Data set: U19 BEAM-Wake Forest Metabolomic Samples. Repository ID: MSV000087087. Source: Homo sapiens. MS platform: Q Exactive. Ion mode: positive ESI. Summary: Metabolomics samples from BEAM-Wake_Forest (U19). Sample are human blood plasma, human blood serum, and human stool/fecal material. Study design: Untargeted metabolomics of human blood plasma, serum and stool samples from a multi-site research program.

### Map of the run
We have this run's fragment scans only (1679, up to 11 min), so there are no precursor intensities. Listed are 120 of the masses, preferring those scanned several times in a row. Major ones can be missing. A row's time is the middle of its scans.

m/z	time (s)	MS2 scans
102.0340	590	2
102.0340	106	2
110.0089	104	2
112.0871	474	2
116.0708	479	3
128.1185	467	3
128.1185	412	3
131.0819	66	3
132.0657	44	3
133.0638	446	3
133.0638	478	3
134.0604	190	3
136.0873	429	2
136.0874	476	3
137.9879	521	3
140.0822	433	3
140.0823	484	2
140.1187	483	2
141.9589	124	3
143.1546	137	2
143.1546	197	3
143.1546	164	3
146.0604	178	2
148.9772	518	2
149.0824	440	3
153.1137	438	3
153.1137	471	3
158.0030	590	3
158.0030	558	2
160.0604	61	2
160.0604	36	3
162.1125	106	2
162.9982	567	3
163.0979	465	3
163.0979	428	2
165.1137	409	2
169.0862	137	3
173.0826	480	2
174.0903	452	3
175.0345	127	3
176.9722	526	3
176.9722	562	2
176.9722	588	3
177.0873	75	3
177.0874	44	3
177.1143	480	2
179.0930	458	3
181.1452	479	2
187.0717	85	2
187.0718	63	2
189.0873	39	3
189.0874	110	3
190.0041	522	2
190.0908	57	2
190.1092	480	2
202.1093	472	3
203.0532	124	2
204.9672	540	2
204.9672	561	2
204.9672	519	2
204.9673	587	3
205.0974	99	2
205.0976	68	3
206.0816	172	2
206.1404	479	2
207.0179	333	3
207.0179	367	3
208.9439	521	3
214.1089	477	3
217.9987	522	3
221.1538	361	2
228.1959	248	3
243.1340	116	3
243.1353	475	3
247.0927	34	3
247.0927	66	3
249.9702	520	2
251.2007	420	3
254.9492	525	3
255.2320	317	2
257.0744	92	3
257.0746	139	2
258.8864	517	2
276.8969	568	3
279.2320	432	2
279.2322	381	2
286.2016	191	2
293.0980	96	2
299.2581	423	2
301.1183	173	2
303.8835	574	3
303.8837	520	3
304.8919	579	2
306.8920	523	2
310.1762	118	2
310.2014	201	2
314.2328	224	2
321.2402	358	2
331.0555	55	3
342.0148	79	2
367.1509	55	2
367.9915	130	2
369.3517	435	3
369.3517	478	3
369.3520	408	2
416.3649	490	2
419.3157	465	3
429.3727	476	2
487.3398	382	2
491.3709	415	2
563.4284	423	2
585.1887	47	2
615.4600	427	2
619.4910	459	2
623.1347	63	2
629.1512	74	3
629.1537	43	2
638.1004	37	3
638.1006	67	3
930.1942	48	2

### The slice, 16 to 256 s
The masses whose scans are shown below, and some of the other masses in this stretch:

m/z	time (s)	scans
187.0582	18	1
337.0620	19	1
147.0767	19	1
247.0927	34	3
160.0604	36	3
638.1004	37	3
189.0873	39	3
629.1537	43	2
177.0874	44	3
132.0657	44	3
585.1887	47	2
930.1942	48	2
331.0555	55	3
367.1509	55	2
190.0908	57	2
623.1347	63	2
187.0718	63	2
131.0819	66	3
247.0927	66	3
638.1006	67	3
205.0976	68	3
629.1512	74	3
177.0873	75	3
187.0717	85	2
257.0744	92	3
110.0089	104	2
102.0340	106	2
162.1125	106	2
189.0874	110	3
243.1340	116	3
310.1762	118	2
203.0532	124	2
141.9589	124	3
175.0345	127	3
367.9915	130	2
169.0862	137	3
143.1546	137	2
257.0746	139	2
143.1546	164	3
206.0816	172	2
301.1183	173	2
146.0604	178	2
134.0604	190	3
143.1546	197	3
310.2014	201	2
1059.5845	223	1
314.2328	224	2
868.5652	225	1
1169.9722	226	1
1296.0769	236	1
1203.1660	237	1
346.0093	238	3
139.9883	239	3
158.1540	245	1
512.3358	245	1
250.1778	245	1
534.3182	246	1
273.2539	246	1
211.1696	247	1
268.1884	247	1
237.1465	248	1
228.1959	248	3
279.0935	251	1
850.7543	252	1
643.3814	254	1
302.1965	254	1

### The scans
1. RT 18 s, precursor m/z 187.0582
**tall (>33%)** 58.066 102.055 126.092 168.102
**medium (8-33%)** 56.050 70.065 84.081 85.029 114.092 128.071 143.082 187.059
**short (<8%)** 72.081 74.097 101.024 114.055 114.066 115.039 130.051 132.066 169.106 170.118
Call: Low-mass fragments fit 130.051 C5H8NO3+, 115.039 C5H7O3+, 114.066 C4H8N3O+, 114.055 C5H8NO2+, 56.050 C3H6N+.

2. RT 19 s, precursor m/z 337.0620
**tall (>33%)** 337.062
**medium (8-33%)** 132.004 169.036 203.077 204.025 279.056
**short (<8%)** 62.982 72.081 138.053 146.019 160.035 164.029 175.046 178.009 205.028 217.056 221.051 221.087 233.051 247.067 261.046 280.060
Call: Possibly a dimer of the ion at 169.036. Low-mass fragments fit 72.081 C4H10N+. Formula candidates: C16H14N2NaO3S+ 0.09.

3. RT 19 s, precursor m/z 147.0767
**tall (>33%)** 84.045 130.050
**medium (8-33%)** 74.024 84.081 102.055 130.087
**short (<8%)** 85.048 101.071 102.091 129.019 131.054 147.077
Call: [M+H]+ of C5H10N2O3, probably Glutamine, NC(=O)CCC(N)C(=O)O. Estimated probability 0.88.
Assigned peaks:
147.077: C5H11N2O3+ precursor
130.050: C5H8NO3+
102.055: C4H8NO2+
101.071: C4H9N2O+
84.045: C4H6NO+
74.024: C2H4NO2+
Possible structures for C5H10N2O3 [M+H]+ (probability):
Glutamine, NC(=O)CCC(N)C(=O)O (0.88)
other (0.12)

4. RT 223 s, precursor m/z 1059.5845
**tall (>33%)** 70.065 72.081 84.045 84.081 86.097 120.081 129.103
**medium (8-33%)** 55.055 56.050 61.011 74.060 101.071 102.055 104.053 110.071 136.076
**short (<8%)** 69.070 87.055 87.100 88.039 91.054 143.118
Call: Low-mass fragments fit 143.118 C7H15N2O+, 136.076 C8H10NO+, 129.103 C6H13N2O+, 120.081 C8H10N+, 110.071 C5H8N3+, 102.055 C4H8NO2+, 101.071 C4H9N2O+, 91.054 C7H7+, 88.039 C3H6NO2+, 87.055 C3H7N2O+, 86.097 C5H12N+, 84.081 C5H10N+, 84.045 C4H6NO+, 74.060 C3H8NO+, 72.081 C4H10N+, 70.065 C4H8N+, 69.070 C5H9+, 56.050 C3H6N+, 55.055 C4H7+. Commonly read as 136.076 (tyrosine immonium), 120.081 (phenylalanine immonium), 110.071 (histidine immonium), though other structures fit.

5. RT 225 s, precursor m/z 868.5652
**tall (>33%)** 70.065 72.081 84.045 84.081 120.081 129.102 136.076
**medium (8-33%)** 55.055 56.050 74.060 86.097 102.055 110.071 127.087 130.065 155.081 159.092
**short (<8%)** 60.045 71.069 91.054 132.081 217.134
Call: Low-mass fragments fit 159.092 C10H11N2+, 155.081 C7H11N2O2+, 136.076 C8H10NO+, 132.081 C9H10N+, 130.065 C9H8N+, 129.102 C6H13N2O+, 127.087 C6H11N2O+, 120.081 C8H10N+, 110.071 C5H8N3+, 102.055 C4H8NO2+, 91.054 C7H7+, 86.097 C5H12N+, 84.081 C5H10N+, 84.045 C4H6NO+, 74.060 C3H8NO+, 72.081 C4H10N+, 70.065 C4H8N+, 60.045 C2H6NO+, 56.050 C3H6N+, 55.055 C4H7+. Commonly read as 159.092 (tryptophan immonium), 136.076 (tyrosine immonium), 130.065 (indole methylene), though other structures fit.

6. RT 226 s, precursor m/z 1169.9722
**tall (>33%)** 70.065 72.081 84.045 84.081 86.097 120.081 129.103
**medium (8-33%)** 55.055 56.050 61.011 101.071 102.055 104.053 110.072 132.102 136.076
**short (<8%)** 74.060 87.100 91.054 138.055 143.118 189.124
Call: Low-mass fragments fit 143.118 C7H15N2O+, 138.055 C7H8NO2+, 136.076 C8H10NO+, 132.102 C6H14NO2+, 129.103 C6H13N2O+, 120.081 C8H10N+, 110.072 C5H8N3+, 102.055 C4H8NO2+, 101.071 C4H9N2O+, 86.097 C5H12N+, 84.081 C5H10N+, 84.045 C4H6NO+, 74.060 C3H8NO+, 72.081 C4H10N+, 70.065 C4H8N+, 56.050 C3H6N+, 55.055 C4H7+. Commonly read as 136.076 (tyrosine immonium), 120.081 (phenylalanine immonium), 110.072 (histidine immonium), though other structures fit.

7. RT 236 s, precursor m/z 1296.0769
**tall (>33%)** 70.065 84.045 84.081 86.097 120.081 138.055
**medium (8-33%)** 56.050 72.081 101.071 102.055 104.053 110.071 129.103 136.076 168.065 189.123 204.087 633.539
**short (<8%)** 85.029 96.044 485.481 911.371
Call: Low-mass fragments fit 168.065 C8H10NO3+, 138.055 C7H8NO2+, 136.076 C8H10NO+, 129.103 C6H13N2O+, 120.081 C8H10N+, 110.071 C5H8N3+, 102.055 C4H8NO2+, 101.071 C4H9N2O+, 96.044 C5H6NO+, 86.097 C5H12N+, 85.029 C4H5O2+, 84.081 C5H10N+, 84.045 C4H6NO+, 72.081 C4H10N+, 70.065 C4H8N+, 56.050 C3H6N+. Commonly read as 136.076 (tyrosine immonium), 120.081 (phenylalanine immonium), 110.071 (histidine immonium), though other structures fit.

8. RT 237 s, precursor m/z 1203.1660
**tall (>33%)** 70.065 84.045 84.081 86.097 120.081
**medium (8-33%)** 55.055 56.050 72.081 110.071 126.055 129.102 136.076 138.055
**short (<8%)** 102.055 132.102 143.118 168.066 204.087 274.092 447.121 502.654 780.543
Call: Low-mass fragments fit 168.066 C8H10NO3+, 143.118 C7H15N2O+, 138.055 C7H8NO2+, 136.076 C8H10NO+, 132.102 C6H14NO2+, 129.102 C6H13N2O+, 126.055 C6H8NO2+, 120.081 C8H10N+, 110.071 C5H8N3+, 102.055 C4H8NO2+, 86.097 C5H12N+, 84.081 C5H10N+, 84.045 C4H6NO+, 72.081 C4H10N+, 70.065 C4H8N+, 56.050 C3H6N+, 55.055 C4H7+. Commonly read as 136.076 (tyrosine immonium), 120.081 (phenylalanine immonium), 110.071 (histidine immonium), though other structures fit.

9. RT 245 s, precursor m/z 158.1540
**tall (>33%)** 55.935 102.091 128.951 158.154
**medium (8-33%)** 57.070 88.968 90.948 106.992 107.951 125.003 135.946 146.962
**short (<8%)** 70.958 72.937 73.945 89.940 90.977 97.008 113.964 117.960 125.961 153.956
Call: C9H20NO+; most likely C9H19NO as [M+H]+. No structure assigned. Some main peaks are unassigned, so the spectrum may be mixed.

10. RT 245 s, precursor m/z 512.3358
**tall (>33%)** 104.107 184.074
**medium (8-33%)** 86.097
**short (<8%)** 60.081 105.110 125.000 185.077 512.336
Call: Tentatively the lipid LPC 16:0;O (C24H50NO8P, [M+H]+). Estimated probability 0.99.
Assigned peaks:
512.336: C24H51NO8P+ precursor
184.074: C5H15NO4P+
125.000: C2H6O4P+
104.107: C5H14NO+
86.097: C5H12N+
60.081: C3H10N+

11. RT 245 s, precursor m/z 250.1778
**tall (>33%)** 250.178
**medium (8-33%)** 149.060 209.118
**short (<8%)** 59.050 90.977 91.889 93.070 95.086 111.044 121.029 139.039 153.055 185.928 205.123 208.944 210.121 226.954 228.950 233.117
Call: Composition C13H25NNaO2+; not identified further. Another ion of the same compound would help confirm this.

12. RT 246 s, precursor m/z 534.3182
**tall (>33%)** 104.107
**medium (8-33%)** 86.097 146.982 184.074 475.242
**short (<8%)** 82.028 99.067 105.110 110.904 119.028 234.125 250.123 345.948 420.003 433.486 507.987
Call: Appears at about the same time as scan 10, and together they fit one molecule, C24H50NO8P, as [M+H]+ there and [M+Na]+ here. Tentatively the lipid LPC 16:0;O (C24H50NO8P, [M+Na]+). Estimated probability 0.93.
Assigned peaks:
475.242: C21H41NaO8P+
146.982: C2H5NaO4P+
104.107: C5H14NO+
86.097: C5H12N+
82.028: C4H4NO+

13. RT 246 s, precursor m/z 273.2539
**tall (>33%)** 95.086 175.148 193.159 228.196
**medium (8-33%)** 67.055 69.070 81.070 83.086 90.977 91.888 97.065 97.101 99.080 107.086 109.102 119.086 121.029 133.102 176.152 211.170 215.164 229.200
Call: Losses from the precursor: C2H7N to 228.196. Low-mass fragments fit 109.102 C8H13+, 99.080 C6H11O+, 97.101 C7H13+, 95.086 C7H11+, 83.086 C6H11+, 81.070 C6H9+, 69.070 C5H9+, 67.055 C5H7+. Formula candidates: C15H33N2O2+ 0.18.

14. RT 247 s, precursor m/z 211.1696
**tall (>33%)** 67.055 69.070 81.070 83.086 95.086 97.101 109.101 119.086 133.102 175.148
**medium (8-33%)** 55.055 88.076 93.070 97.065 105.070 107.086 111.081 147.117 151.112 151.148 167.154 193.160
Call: Probably FA 13:1;O, C13H24O3, as [M+H-H2O]+. Estimated probability 0.73.
Assigned peaks:
193.160: C13H21O+
175.148: C13H19+
151.148: C11H19+
151.112: C10H15O+
147.117: C11H15+
133.102: C10H13+
111.081: C7H11O+
109.101: C8H13+
107.086: C8H11+
105.070: C8H9+
97.101: C7H13+
97.065: C6H9O+
95.086: C7H11+
93.070: C7H9+
83.086: C6H11+
81.070: C6H9+
69.070: C5H9+
67.055: C5H7+
55.055: C4H7+

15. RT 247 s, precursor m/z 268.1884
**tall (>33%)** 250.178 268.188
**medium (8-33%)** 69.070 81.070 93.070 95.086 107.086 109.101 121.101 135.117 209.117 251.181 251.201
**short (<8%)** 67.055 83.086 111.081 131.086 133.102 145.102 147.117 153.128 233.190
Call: Losses from the precursor: H2O to 250.178. Low-mass fragments fit 83.086 C6H11+, 69.070 C5H9+, 67.055 C5H7+.

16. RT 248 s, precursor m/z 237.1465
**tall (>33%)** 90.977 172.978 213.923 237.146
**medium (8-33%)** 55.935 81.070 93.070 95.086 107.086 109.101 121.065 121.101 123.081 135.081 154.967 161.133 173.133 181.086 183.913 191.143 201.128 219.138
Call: Composition C12H22NaO3+; not identified further. Another ion of the same compound would help confirm this.

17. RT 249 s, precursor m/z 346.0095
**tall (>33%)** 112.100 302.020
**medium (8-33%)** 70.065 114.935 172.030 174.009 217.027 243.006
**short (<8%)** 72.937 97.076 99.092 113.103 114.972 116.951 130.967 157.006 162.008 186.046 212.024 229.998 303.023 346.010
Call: Probably not a sample metabolite as such: iron adduct ion, FeC10H14N2O8+. A better scan would help confirm this. Estimated probability 0.70.

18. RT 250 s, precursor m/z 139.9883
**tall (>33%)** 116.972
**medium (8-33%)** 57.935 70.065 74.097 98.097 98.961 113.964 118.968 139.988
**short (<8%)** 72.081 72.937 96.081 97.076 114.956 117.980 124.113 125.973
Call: Reads as inorganic or metal-containing ion. Estimated probability 0.80.

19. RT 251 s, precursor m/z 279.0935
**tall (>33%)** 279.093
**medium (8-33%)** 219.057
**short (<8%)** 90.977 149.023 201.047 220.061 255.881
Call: Tentative composition C18H16OP+.

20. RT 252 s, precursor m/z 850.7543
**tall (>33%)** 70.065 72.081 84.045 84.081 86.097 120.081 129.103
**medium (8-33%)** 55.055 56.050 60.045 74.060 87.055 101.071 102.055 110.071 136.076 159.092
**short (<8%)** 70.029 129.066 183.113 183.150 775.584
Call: Low-mass fragments fit 159.092 C10H11N2+, 136.076 C8H10NO+, 129.103 C6H13N2O+, 129.066 C5H9N2O2+, 120.081 C8H10N+, 110.071 C5H8N3+, 102.055 C4H8NO2+, 101.071 C4H9N2O+, 87.055 C3H7N2O+, 86.097 C5H12N+, 84.081 C5H10N+, 84.045 C4H6NO+, 74.060 C3H8NO+, 72.081 C4H10N+, 70.065 C4H8N+, 70.029 C3H4NO+, 60.045 C2H6NO+, 56.050 C3H6N+, 55.055 C4H7+. Commonly read as 136.076 (tyrosine immonium), 120.081 (phenylalanine immonium), 110.071 (histidine immonium), though other structures fit.

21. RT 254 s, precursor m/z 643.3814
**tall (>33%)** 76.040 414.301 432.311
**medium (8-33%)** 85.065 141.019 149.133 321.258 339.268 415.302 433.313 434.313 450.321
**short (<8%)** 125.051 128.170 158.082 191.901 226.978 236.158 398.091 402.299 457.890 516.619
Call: Tentatively Glycochenodeoxycholic acid 3-glucuronide, CC(CCC(=O)NCC(=O)O)C1CCC2C3C(O)CC4CC(OC5OC(C(=O)O)C(O)C(O)C5O)CCC4(C)C3CCC12C or a related isomer (C32H51NO11, [M+NH4]+). Estimated probability 0.52.
Assigned peaks:
450.321: C26H44NO5+
434.313: C22H44NO7+
432.311: C26H42NO4+
414.301: C26H40NO3+
339.268: C24H35O+
321.258: C24H33+
226.978: C3H3N2O10+
158.082: C7H12NO3+
149.133: C11H17+
141.019: C6H5O4+
85.065: C5H9O+
76.040: C2H6NO2+
Possible structures for C32H51NO11 [M+NH4]+ (probability):
Glycochenodeoxycholic acid 3-glucuronide, CC(CCC(=O)NCC(=O)O)C1CCC2C3C(O)CC4CC(OC5OC(C(=O)O)C(O)C(O)C5O)CCC4(C)C3CCC12C (0.33)
other (0.67)

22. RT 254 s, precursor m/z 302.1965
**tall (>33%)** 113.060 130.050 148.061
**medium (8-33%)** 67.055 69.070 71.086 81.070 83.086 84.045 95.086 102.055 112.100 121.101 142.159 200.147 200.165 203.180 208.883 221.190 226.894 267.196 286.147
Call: [M+H]+ of C15H27NO5, probably Glu-C10:0, CCCCCCCCCC(=O)NC(CCC(=O)O)C(=O)O. Estimated probability 0.78. Likely class: Carboxylic acids and derivatives.
Assigned peaks:
200.165: C11H22NO2+
148.061: C5H10NO4+
142.159: C9H20N+
130.050: C5H8NO3+
121.101: C9H13+
113.060: C6H9O2+
102.055: C4H8NO2+
95.086: C7H11+
84.045: C4H6NO+
83.086: C6H11+
81.070: C6H9+
71.086: C5H11+
69.070: C5H9+
67.055: C5H7+
Possible structures for C15H27NO5 [M+H]+ (probability):
Glu-C10:0, CCCCCCCCCC(=O)NC(CCC(=O)O)C(=O)O (0.78)
other (0.22)

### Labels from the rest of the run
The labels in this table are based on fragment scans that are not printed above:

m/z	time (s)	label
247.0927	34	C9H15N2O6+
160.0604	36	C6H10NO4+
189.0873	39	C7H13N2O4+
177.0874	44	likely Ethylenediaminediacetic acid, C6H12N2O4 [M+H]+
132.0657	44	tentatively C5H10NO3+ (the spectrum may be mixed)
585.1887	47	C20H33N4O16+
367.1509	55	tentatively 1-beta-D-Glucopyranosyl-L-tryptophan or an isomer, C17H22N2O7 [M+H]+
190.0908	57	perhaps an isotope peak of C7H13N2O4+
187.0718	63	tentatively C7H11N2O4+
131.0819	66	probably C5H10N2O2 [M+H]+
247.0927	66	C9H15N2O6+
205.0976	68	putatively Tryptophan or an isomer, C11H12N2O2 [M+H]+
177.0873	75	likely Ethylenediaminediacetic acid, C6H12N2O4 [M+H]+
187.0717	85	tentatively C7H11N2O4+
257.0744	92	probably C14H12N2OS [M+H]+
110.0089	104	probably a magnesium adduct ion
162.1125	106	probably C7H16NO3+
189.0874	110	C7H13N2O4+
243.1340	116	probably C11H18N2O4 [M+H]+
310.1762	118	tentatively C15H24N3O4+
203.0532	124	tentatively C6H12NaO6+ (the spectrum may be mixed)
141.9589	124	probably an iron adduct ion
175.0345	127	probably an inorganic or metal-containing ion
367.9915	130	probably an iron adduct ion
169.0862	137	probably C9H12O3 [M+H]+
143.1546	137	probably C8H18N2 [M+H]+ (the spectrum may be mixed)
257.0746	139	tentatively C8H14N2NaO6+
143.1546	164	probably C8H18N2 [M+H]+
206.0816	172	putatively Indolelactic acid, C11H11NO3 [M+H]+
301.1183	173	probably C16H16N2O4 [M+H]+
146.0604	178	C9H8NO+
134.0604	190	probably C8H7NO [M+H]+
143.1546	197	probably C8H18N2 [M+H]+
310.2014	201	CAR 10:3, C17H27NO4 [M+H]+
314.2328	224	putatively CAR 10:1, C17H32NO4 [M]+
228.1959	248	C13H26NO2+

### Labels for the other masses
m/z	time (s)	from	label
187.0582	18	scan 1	unlabelled
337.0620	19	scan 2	unlabelled
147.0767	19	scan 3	likely Glutamine, C5H10N2O3 [M+H]+
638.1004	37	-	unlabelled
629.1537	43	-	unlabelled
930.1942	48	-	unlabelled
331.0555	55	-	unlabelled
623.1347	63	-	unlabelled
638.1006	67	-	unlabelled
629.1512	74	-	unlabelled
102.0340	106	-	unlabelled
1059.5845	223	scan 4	unlabelled
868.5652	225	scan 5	unlabelled
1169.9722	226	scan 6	unlabelled
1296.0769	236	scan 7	unlabelled
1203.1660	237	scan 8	unlabelled
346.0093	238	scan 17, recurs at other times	probably an iron adduct ion (perhaps background, or a peak's tail)
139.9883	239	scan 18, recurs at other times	probably an inorganic or metal-containing ion (perhaps background, or a peak's tail)
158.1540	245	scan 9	probably C9H19NO [M+H]+ (the spectrum may be mixed)
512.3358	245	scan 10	tentatively LPC 16:0;O, C24H50NO8P [M+H]+
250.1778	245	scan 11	probably C13H25NNaO2+
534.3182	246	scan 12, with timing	probably [M+Na]+ of the molecule that gives 512.3358 (tentatively LPC 16:0;O)
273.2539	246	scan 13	unlabelled
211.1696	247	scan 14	likely FA 13:1;O, C13H24O3 [M+H-H2O]+
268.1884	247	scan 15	unlabelled
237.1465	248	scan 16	probably C12H22NaO3+
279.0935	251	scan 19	tentatively C18H16OP+
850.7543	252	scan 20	unlabelled
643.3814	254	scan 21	tentatively Glycochenodeoxycholic acid 3-glucuronide or an isomer, C32H51NO11 [M+NH4]+
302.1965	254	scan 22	likely Glu-C10:0, C15H27NO5 [M+H]+

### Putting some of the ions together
- At 245 s, 2 masses probably come from one molecule, tentatively LPC 16:0;O (C24H50NO8P): 512.3358 [M+H]+ and 534.3182 [M+Na]+.